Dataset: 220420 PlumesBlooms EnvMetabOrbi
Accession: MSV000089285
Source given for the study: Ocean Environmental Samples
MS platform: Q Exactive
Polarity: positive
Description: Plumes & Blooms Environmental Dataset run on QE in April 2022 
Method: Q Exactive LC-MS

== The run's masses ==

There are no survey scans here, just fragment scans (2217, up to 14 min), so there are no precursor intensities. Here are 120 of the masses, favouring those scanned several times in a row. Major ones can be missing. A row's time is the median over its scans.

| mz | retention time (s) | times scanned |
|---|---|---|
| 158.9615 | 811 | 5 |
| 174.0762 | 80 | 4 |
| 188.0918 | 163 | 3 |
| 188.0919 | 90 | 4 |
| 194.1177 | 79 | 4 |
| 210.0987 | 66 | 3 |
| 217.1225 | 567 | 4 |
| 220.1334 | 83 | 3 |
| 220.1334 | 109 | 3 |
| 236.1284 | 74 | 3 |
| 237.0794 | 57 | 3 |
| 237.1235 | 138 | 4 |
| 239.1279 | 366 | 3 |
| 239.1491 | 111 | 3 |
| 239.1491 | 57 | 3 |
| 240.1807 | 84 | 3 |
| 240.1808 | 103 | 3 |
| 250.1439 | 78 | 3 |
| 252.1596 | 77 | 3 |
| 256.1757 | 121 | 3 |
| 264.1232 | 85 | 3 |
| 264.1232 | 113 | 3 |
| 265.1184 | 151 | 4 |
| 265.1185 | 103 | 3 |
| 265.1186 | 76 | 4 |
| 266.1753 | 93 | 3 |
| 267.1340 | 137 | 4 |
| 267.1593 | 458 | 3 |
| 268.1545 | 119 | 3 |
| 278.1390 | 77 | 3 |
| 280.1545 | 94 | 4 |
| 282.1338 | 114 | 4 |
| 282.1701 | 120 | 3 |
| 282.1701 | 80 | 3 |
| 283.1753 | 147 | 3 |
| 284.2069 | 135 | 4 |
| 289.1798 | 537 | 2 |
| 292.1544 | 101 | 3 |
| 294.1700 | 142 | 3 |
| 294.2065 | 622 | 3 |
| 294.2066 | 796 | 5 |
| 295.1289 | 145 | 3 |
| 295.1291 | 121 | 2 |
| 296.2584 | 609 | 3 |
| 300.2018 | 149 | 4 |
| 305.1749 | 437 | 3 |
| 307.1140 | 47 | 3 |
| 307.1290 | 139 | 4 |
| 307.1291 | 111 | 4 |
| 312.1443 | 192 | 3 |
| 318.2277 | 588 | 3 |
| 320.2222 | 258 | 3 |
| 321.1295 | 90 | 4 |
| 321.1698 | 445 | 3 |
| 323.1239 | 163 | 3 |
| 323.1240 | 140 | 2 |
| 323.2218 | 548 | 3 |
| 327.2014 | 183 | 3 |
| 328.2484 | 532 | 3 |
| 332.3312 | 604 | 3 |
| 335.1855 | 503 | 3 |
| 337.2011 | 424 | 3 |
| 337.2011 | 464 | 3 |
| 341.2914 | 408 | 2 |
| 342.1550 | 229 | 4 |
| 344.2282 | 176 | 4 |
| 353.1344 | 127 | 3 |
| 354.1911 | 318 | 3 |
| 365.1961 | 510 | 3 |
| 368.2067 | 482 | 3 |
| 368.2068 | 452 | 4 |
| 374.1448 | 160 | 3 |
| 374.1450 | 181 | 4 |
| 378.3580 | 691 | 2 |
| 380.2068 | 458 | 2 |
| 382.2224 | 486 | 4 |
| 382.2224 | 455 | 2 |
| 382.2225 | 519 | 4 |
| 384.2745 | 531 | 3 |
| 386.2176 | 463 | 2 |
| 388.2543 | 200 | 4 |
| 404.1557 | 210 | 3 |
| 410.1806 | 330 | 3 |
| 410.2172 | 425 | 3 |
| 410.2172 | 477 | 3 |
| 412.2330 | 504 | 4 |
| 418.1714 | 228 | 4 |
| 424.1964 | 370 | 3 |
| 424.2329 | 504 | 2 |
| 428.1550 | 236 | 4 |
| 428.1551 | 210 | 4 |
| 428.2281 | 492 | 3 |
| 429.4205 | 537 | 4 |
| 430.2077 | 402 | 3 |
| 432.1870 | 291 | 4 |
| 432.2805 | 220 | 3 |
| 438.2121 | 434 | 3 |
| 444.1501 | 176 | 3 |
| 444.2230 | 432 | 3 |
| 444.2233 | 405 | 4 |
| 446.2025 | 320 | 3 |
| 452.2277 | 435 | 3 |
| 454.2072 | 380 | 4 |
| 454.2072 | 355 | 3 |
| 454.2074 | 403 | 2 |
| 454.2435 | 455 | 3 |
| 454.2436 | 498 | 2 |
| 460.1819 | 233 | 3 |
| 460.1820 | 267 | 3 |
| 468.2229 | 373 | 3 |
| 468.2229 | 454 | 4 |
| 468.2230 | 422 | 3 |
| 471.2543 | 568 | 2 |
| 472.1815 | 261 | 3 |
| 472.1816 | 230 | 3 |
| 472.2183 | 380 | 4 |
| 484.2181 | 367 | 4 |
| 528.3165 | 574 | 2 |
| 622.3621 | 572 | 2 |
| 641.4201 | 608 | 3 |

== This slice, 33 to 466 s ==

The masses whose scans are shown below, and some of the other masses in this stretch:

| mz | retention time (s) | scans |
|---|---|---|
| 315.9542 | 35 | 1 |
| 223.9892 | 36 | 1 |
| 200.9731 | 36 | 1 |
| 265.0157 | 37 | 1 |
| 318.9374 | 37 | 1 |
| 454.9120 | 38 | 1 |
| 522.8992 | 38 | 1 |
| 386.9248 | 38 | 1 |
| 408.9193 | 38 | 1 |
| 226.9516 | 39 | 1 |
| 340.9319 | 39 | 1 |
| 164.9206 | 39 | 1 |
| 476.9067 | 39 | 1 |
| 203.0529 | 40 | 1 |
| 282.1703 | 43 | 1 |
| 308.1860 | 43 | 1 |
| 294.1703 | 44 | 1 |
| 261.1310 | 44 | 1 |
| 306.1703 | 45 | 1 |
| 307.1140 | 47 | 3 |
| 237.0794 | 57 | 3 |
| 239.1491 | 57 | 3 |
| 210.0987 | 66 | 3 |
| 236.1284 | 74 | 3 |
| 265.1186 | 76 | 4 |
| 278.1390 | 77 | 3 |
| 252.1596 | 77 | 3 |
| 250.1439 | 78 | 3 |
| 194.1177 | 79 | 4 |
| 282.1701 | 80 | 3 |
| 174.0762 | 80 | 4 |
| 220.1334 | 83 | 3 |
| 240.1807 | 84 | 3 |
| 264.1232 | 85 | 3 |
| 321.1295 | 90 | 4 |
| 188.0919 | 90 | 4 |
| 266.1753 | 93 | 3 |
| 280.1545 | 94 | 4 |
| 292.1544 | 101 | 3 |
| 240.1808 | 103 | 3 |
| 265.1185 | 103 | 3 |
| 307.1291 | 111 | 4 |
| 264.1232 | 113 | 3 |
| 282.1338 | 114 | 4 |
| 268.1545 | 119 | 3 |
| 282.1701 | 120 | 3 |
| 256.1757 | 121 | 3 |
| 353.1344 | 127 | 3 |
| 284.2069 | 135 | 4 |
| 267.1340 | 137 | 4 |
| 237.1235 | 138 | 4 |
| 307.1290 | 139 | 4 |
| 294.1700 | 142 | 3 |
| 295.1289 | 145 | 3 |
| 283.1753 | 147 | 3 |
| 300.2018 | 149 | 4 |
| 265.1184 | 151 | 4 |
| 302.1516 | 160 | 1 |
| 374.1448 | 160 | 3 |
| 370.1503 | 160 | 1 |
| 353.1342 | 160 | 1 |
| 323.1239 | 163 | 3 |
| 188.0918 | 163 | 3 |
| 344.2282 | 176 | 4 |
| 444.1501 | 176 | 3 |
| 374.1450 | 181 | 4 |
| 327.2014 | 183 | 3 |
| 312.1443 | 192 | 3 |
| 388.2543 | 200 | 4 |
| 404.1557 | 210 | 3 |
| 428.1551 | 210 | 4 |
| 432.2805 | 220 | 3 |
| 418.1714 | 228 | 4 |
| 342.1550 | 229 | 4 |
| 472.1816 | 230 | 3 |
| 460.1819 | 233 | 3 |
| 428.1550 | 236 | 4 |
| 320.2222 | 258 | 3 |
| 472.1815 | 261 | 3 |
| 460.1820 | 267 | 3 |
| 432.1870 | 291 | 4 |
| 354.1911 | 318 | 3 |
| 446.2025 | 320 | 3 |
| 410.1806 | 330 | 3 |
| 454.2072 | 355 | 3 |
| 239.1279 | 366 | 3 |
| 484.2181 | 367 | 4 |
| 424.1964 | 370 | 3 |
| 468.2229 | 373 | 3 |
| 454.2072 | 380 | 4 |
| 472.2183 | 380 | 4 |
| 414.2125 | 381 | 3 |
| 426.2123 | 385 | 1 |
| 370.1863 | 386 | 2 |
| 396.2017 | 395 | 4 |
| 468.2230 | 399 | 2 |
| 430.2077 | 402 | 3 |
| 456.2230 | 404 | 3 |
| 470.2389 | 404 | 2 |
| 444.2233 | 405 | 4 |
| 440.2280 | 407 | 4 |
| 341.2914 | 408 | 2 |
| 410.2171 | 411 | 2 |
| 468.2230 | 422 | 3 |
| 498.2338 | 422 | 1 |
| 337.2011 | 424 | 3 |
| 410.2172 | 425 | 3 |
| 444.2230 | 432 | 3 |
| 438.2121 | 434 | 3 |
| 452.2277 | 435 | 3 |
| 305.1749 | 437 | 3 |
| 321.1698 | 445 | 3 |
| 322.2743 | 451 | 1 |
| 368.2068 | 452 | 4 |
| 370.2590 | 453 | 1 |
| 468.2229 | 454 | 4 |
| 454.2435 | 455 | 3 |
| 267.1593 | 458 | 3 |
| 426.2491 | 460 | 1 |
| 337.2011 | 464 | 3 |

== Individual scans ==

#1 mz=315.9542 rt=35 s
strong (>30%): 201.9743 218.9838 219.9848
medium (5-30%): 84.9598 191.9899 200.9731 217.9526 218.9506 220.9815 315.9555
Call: Likely inorganic or metal-containing ion.

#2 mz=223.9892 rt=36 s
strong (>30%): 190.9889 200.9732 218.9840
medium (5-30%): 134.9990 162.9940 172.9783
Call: Likely metal adduct ion.

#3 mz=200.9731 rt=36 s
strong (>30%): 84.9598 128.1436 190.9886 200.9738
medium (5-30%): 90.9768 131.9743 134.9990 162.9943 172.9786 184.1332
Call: Probably not a sample metabolite as such: calcium adduct ion, CaC8H3NO3+.

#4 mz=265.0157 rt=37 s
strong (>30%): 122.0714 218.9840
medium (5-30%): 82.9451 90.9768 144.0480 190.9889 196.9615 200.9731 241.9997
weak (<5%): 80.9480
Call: Likely inorganic or metal-containing ion.

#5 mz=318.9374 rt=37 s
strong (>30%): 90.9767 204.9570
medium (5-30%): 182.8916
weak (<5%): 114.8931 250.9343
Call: Likely inorganic or metal-containing ion.

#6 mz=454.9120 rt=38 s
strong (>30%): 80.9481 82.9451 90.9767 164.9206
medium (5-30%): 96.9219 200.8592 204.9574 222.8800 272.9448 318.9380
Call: Likely inorganic or metal-containing ion.

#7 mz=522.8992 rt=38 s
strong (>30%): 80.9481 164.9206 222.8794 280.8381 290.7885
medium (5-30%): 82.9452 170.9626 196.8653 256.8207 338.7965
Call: Likely inorganic or metal-containing ion.

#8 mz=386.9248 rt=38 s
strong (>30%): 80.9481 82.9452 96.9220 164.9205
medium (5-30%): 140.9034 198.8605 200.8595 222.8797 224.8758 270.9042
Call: Likely inorganic or metal-containing ion.

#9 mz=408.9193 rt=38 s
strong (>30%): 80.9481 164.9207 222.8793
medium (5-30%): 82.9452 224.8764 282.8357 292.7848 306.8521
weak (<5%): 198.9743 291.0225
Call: Likely inorganic or metal-containing ion.

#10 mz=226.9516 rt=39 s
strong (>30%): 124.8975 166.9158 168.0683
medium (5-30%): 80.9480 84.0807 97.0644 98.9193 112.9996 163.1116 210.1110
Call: Likely salt cluster ion. A better scan would help confirm this.

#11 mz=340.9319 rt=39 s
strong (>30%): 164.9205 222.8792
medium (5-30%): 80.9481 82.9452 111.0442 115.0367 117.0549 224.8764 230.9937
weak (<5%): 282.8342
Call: Likely inorganic or metal-containing ion.

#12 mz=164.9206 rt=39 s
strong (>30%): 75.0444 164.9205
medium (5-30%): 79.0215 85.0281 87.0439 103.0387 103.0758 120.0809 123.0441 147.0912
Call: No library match. No formula scored well.

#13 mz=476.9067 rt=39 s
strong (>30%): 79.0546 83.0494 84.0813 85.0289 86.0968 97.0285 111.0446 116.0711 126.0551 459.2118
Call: Likely inorganic or metal-containing ion. A better scan would help confirm this.

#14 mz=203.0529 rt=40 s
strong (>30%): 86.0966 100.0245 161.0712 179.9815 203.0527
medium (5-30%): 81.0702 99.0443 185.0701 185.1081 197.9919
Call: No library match. No formula scored well.

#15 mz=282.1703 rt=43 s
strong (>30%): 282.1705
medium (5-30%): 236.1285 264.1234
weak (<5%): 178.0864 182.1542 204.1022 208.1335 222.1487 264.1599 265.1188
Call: Likely formula C15H23NO4 ([M+H]+, ion C15H24NO4+).
Peak formulas, by exact mass: 178.0864 C10H12NO2+; 182.1542 C11H20NO+; 204.1022 C12H14NO2+; 208.1335 C12H18NO2+ loss of C3H6O2; 222.1487 C13H20NO2+ loss of C2H4O2; 236.1285 C13H18NO3+ loss of C2H6O; 264.1599 C15H22NO3+ loss of H2O; 282.1705 precursor

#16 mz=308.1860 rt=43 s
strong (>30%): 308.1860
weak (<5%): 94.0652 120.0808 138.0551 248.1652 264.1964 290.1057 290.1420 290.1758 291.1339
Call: Best ion formula, uncertain: C17H26NO4+. A better scan would help confirm this.
Peak formulas, by exact mass: 94.0652 C6H8N+; 120.0808 C8H10N+; 138.0551 C7H8NO2+; 248.1652 C15H22NO2+ loss of C2H4O2; 264.1964 C16H26NO2+ loss of CO2; 290.1758 C17H24NO3+ loss of H2O; 308.1860 precursor

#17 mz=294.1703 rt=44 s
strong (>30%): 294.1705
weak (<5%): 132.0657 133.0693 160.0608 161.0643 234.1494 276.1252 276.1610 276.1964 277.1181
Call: The ion is C16H24NO4+. A better scan would help confirm this.
Peak formulas, by exact mass: 132.0657 C5H10NO3+; 160.0608 C6H10NO4+; 234.1494 C14H20NO2+ loss of C2H4O2; 294.1705 precursor

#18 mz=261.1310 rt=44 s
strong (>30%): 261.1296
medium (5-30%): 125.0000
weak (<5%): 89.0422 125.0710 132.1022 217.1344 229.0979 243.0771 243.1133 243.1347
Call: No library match. No formula scored well. Low-mass fragments fit 132.1022 C6H14NO2+, 125.0710 C6H9N2O+.

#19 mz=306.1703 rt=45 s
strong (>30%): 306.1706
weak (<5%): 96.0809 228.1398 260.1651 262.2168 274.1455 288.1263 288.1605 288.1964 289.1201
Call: Best ion formula, uncertain: C17H24NO4+.

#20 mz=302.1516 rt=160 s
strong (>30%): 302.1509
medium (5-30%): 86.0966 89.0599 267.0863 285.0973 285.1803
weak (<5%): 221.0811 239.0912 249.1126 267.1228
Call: Probably not a sample metabolite as such: calcium adduct ion, CaC12H26N2O4+.

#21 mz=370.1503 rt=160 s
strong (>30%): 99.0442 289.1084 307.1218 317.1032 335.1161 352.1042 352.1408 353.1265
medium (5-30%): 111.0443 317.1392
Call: The ion is C17H24NO8+.

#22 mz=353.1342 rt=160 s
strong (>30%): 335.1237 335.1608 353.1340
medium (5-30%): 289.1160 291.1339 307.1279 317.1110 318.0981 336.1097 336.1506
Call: Best ion formula, uncertain: C16H21N2O7+.
Peak formulas, by exact mass: 289.1160 C12H19NO7+•; 291.1339 C15H19N2O4+ loss of CH2O3; 318.0981 C16H16NO6+ loss of H2O + NH3; 335.1237 C16H19N2O6+ loss of H2O; 353.1340 precursor

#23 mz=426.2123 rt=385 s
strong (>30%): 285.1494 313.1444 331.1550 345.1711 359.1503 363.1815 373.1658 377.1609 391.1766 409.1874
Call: The ion is C21H32NO8+.
Peak formulas, by exact mass: 285.1494 C18H21O3+; 313.1444 C19H21O4+; 331.1550 C19H23O5+; 363.1815 C20H27O6+ loss of CH5NO2; 373.1658 C21H25O6+ loss of 2 H2O + NH3

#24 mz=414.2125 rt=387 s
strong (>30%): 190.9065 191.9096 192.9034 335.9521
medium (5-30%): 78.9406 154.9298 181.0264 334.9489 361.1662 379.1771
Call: Likely formula C20H28O8 ([M+NH4]+, ion C20H32NO8+). Much of the strong signal is not assigned to this ion.

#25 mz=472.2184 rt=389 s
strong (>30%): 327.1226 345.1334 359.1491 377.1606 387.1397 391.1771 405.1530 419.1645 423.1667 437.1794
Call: Likely formula C22H30O10 ([M+NH4]+, ion C22H34NO10+).
Peak formulas, by exact mass: 327.1226 C19H19O5+; 345.1334 C19H21O6+; 359.1491 C20H23O6+; 377.1606 C20H25O7+

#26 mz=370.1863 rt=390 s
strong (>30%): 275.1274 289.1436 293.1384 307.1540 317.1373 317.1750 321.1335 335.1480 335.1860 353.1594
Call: Likely formula C18H24O7 ([M+NH4]+, ion C18H28NO7+).
Peak formulas, by exact mass: 275.1274 C16H19O4+; 289.1436 C17H21O4+; 293.1384 C16H21O5+ loss of C2H7NO2; 307.1540 C17H23O5+ loss of CH5NO2; 321.1335 C17H21O6+; 353.1594 C18H25O7+ loss of NH3

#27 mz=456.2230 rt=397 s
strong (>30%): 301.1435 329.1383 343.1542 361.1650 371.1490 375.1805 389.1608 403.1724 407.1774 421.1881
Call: Likely formula C22H30O9 ([M+NH4]+, ion C22H34NO9+).
Peak formulas, by exact mass: 329.1383 C19H21O5+; 343.1542 C20H23O5+; 361.1650 C20H25O6+; 371.1490 C21H23O6+; 375.1805 C21H27O6+; 389.1608 C21H25O7+

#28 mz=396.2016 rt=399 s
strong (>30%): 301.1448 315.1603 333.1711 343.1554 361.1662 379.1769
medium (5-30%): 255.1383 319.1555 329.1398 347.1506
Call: Likely formula C20H26O7 ([M+NH4]+, ion C20H30NO7+).

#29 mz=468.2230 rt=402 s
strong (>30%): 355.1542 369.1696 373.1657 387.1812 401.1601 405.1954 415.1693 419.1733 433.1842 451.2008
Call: Likely formula C23H30O9 ([M+NH4]+, ion C23H34NO9+).
Peak formulas, by exact mass: 355.1542 C21H23O5+; 369.1696 C22H25O5+; 373.1657 C21H25O6+; 387.1812 C22H27O6+; 401.1601 C22H25O7+

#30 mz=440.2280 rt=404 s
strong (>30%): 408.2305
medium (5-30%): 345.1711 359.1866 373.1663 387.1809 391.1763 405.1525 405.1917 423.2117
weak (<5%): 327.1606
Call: Likely formula C22H30O8 ([M+NH4]+, ion C22H34NO8+). Much of the strong signal is not assigned to this ion.

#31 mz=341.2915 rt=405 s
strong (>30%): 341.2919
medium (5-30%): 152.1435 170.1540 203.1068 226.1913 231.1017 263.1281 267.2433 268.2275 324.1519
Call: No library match. Tentative formulas, best first: C18H37N4O2+, score 0.21. Low-mass fragments fit 170.1540 C10H20NO+, 152.1435 C10H18N+.

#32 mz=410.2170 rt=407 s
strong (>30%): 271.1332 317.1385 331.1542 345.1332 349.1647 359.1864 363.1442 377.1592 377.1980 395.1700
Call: Likely formula C21H28O7 ([M+NH4]+, ion C21H32NO7+). A better scan would help confirm this.
Peak formulas, by exact mass: 317.1385 C18H21O5+; 331.1542 C19H23O5+; 349.1647 C19H25O6+ loss of C2H7NO

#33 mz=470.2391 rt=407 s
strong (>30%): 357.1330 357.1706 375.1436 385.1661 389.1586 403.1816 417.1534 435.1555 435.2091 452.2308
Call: The ion is C23H36NO9+.

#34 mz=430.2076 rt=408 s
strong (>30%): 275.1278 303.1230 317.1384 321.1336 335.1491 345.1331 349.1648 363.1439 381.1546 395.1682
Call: Likely formula C20H28O9 ([M+NH4]+, ion C20H32NO9+).
Peak formulas, by exact mass: 303.1230 C17H19O5+; 317.1384 C18H21O5+; 321.1336 C17H21O6+; 335.1491 C18H23O6+; 345.1331 C19H21O6+; 349.1648 C19H25O6+; 363.1439 C19H23O7+; 381.1546 C19H25O8+

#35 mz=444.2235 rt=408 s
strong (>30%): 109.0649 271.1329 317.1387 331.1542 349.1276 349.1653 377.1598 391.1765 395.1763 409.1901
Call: Likely formula C21H30O9 ([M+NH4]+, ion C21H34NO9+).
Peak formulas, by exact mass: 109.0649 C7H9O+; 317.1387 C18H21O5+; 331.1542 C19H23O5+; 349.1276 C18H21O7+; 349.1653 C19H25O6+; 377.1598 C20H25O7+; 391.1765 C21H27O7+ loss of 2 H2O + NH3

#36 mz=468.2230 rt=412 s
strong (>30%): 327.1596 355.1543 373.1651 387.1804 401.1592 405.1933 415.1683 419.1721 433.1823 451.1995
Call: The ion is C23H34NO9+.
Peak formulas, by exact mass: 327.1596 C20H23O4+; 355.1543 C21H23O5+; 373.1651 C21H25O6+; 387.1804 C22H27O6+; 401.1592 C22H25O7+

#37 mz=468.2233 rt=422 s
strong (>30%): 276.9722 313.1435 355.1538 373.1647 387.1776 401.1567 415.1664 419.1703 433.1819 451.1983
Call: Likely formula C23H30O9 ([M+NH4]+, ion C23H34NO9+).
Peak formulas, by exact mass: 355.1538 C21H23O5+; 373.1647 C21H25O6+; 419.1703 C22H27O8+

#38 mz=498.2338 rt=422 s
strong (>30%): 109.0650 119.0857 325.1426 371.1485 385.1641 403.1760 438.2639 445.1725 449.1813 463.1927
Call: Likely formula C24H32O10 ([M+NH4]+, ion C24H36NO10+).
Peak formulas, by exact mass: 109.0650 C7H9O+; 119.0857 C9H11+; 371.1485 C21H23O6+; 385.1641 C22H25O6+; 403.1760 C22H27O7+; 449.1813 C23H29O9+

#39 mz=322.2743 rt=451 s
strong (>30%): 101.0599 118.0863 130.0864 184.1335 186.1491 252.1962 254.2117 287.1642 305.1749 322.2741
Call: Likely formula C20H35NO2 ([M+H]+, ion C20H36NO2+).
Peak formulas, by exact mass: 101.0599 C5H9O2+; 118.0863 C5H12NO2+; 130.0864 C6H12NO2+; 184.1335 C10H18NO2+; 186.1491 C10H20NO2+; 252.1962 C15H26NO2+ loss of C5H10; 254.2117 C15H28NO2+ loss of C5H8; 322.2741 precursor

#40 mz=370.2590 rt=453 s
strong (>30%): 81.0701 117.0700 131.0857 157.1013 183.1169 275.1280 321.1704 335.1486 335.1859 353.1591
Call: Best ion formula, uncertain: C20H36NO5+.
Peak formulas, by exact mass: 81.0701 C6H9+; 117.0700 C9H9+; 131.0857 C10H11+; 157.1013 C12H13+; 183.1169 C14H15+

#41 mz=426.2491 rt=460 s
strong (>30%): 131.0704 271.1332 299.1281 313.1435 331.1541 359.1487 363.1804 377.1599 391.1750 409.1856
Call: Likely formula C22H32O7 ([M+NH4]+, ion C22H36NO7+).
Peak formulas, by exact mass: 131.0704 C6H11O3+; 313.1435 C19H21O4+; 331.1541 C19H23O5+; 363.1804 C20H27O6+

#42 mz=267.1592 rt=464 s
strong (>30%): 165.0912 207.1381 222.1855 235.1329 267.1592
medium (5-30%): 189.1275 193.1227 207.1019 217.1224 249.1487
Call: The ion is C15H23O4+.
Peak formulas, by exact mass: 165.0912 C10H13O2+; 189.1275 C13H17O+ loss of C2H6O3; 193.1227 C12H17O2+ loss of C3H6O2; 207.1019 C12H15O3+ loss of C3H8O; 207.1381 C13H19O2+ loss of C2H4O2; 217.1224 C14H17O2+; 235.1329 C14H19O3+ loss of CH4O; 249.1487 C15H21O3+ loss of H2O; 267.1592 precursor

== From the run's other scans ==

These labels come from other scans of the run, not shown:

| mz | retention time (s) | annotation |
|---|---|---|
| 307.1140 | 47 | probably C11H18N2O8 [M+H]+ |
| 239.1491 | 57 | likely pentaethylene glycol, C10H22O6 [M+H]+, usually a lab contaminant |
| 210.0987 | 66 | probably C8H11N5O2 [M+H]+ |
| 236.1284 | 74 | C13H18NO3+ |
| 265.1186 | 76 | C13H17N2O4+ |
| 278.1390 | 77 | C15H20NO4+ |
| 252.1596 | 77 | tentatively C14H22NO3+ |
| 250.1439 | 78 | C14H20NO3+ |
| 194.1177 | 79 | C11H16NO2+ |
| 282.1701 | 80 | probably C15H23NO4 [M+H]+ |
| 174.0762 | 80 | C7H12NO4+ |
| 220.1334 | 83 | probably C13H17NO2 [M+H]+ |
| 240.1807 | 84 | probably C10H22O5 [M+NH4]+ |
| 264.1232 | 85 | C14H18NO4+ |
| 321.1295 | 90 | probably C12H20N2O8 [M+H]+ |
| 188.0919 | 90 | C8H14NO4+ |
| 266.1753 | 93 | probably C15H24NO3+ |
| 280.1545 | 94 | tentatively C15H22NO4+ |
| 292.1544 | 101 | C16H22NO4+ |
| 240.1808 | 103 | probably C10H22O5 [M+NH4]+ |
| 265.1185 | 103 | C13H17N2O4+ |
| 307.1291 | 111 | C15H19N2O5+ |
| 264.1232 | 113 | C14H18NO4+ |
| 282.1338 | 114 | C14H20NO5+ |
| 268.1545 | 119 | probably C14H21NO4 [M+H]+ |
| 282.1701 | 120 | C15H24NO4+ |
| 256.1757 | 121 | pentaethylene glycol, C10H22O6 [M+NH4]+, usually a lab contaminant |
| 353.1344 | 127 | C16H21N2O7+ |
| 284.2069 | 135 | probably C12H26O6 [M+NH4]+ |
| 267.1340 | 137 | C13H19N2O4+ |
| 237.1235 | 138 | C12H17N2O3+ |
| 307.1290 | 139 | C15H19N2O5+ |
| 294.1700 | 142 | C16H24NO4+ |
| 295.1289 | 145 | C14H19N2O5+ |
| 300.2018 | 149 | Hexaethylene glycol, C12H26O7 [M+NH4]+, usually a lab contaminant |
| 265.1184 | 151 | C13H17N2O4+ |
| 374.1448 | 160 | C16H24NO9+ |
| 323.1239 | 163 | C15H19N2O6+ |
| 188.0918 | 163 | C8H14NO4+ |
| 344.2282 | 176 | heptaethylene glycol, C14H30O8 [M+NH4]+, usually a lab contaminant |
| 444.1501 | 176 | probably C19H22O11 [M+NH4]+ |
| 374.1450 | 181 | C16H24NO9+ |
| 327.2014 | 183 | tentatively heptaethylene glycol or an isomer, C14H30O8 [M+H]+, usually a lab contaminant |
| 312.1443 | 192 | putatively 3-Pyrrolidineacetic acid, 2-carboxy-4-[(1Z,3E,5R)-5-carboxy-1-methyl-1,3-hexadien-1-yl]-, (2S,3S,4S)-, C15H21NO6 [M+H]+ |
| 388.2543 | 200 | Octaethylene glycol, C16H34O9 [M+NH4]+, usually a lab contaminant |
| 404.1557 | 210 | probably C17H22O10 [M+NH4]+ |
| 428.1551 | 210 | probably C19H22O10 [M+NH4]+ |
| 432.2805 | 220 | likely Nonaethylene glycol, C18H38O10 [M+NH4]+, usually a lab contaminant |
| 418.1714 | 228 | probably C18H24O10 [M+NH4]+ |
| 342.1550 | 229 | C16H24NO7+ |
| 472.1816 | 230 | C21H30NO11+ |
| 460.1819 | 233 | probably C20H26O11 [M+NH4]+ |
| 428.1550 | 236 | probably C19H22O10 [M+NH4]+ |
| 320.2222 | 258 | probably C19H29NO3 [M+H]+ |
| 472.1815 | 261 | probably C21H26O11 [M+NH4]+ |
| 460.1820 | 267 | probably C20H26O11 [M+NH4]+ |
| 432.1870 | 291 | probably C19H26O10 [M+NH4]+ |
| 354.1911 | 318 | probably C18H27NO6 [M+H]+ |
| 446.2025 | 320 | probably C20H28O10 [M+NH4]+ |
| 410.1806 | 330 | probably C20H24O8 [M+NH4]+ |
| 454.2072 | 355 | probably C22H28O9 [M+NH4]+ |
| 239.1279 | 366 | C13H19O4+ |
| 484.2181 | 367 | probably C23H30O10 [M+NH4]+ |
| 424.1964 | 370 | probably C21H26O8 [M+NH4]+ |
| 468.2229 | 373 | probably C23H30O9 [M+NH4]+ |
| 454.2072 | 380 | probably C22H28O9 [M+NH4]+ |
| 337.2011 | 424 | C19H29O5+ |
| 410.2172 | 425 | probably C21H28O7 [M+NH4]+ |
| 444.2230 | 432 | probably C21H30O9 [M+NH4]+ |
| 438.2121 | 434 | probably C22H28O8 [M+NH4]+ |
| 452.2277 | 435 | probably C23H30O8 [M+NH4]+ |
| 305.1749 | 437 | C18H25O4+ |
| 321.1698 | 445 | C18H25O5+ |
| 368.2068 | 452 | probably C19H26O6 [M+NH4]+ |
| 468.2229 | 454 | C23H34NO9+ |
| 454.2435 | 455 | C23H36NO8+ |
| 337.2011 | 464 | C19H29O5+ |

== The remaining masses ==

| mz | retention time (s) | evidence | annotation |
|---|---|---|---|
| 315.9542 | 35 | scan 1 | probably an inorganic or metal-containing ion |
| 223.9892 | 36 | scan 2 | probably a metal adduct ion |
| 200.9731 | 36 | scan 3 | probably a calcium adduct ion |
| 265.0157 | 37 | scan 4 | probably an inorganic or metal-containing ion |
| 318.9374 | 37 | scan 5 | probably an inorganic or metal-containing ion |
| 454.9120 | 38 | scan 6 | probably an inorganic or metal-containing ion |
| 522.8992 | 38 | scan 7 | probably an inorganic or metal-containing ion |
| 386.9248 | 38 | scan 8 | probably an inorganic or metal-containing ion |
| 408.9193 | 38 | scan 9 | probably an inorganic or metal-containing ion |
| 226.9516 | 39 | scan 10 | probably a salt cluster ion |
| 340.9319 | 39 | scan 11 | probably an inorganic or metal-containing ion |
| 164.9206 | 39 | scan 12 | unknown |
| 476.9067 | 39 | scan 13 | probably an inorganic or metal-containing ion |
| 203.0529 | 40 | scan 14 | unknown |
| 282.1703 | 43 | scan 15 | probably C15H23NO4 [M+H]+ |
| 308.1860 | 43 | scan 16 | tentatively C17H26NO4+ |
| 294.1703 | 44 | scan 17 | probably C16H24NO4+ |
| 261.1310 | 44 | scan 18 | unknown |
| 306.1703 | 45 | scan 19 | tentatively C17H24NO4+ |
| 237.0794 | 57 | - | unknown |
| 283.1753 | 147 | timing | probably [M+H]+ of the molecule that gives 300.2018 (Hexaethylene glycol), usually a lab contaminant |
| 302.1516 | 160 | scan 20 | probably a calcium adduct ion |
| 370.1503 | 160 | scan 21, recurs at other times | probably C17H24NO8+ (perhaps background, or a peak's tail) |
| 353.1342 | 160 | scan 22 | tentatively C16H21N2O7+ |
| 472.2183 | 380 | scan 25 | probably C22H30O10 [M+NH4]+ |
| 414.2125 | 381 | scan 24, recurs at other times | probably C20H28O8 [M+NH4]+ (the spectrum may be mixed) (perhaps background, or a peak's tail) |
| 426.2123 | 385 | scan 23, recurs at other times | C21H32NO8+ (perhaps background, or a peak's tail) |
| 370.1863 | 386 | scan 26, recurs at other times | probably C18H24O7 [M+NH4]+ (perhaps background, or a peak's tail) |
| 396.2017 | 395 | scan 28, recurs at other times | probably C20H26O7 [M+NH4]+ (perhaps background, or a peak's tail) |
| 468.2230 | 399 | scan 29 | probably C23H30O9 [M+NH4]+ |
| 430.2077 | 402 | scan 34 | probably C20H28O9 [M+NH4]+ |
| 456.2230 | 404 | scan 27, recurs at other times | probably C22H30O9 [M+NH4]+ (perhaps background, or a peak's tail) |
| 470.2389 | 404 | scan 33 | probably C23H36NO9+ |
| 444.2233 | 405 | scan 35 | probably C21H30O9 [M+NH4]+ |
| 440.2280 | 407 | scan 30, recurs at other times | probably C22H30O8 [M+NH4]+ (the spectrum may be mixed) (perhaps background, or a peak's tail) |
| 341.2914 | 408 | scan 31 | unknown |
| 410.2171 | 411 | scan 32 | probably C21H28O7 [M+NH4]+ |
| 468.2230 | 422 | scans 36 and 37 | probably C23H30O9 [M+NH4]+ |
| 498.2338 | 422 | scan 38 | probably C24H32O10 [M+NH4]+ |
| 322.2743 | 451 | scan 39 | probably C20H35NO2 [M+H]+ |
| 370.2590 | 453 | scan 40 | tentatively C20H36NO5+ |
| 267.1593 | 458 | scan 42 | C15H23O4+ |
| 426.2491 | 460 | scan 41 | probably C22H32O7 [M+NH4]+ |

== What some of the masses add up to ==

- At 149 s, 2 masses probably come from one molecule, Hexaethylene glycol (C12H26O7), usually a lab contaminant: 300.2018 [M+NH4]+ and 283.1753 [M+H]+.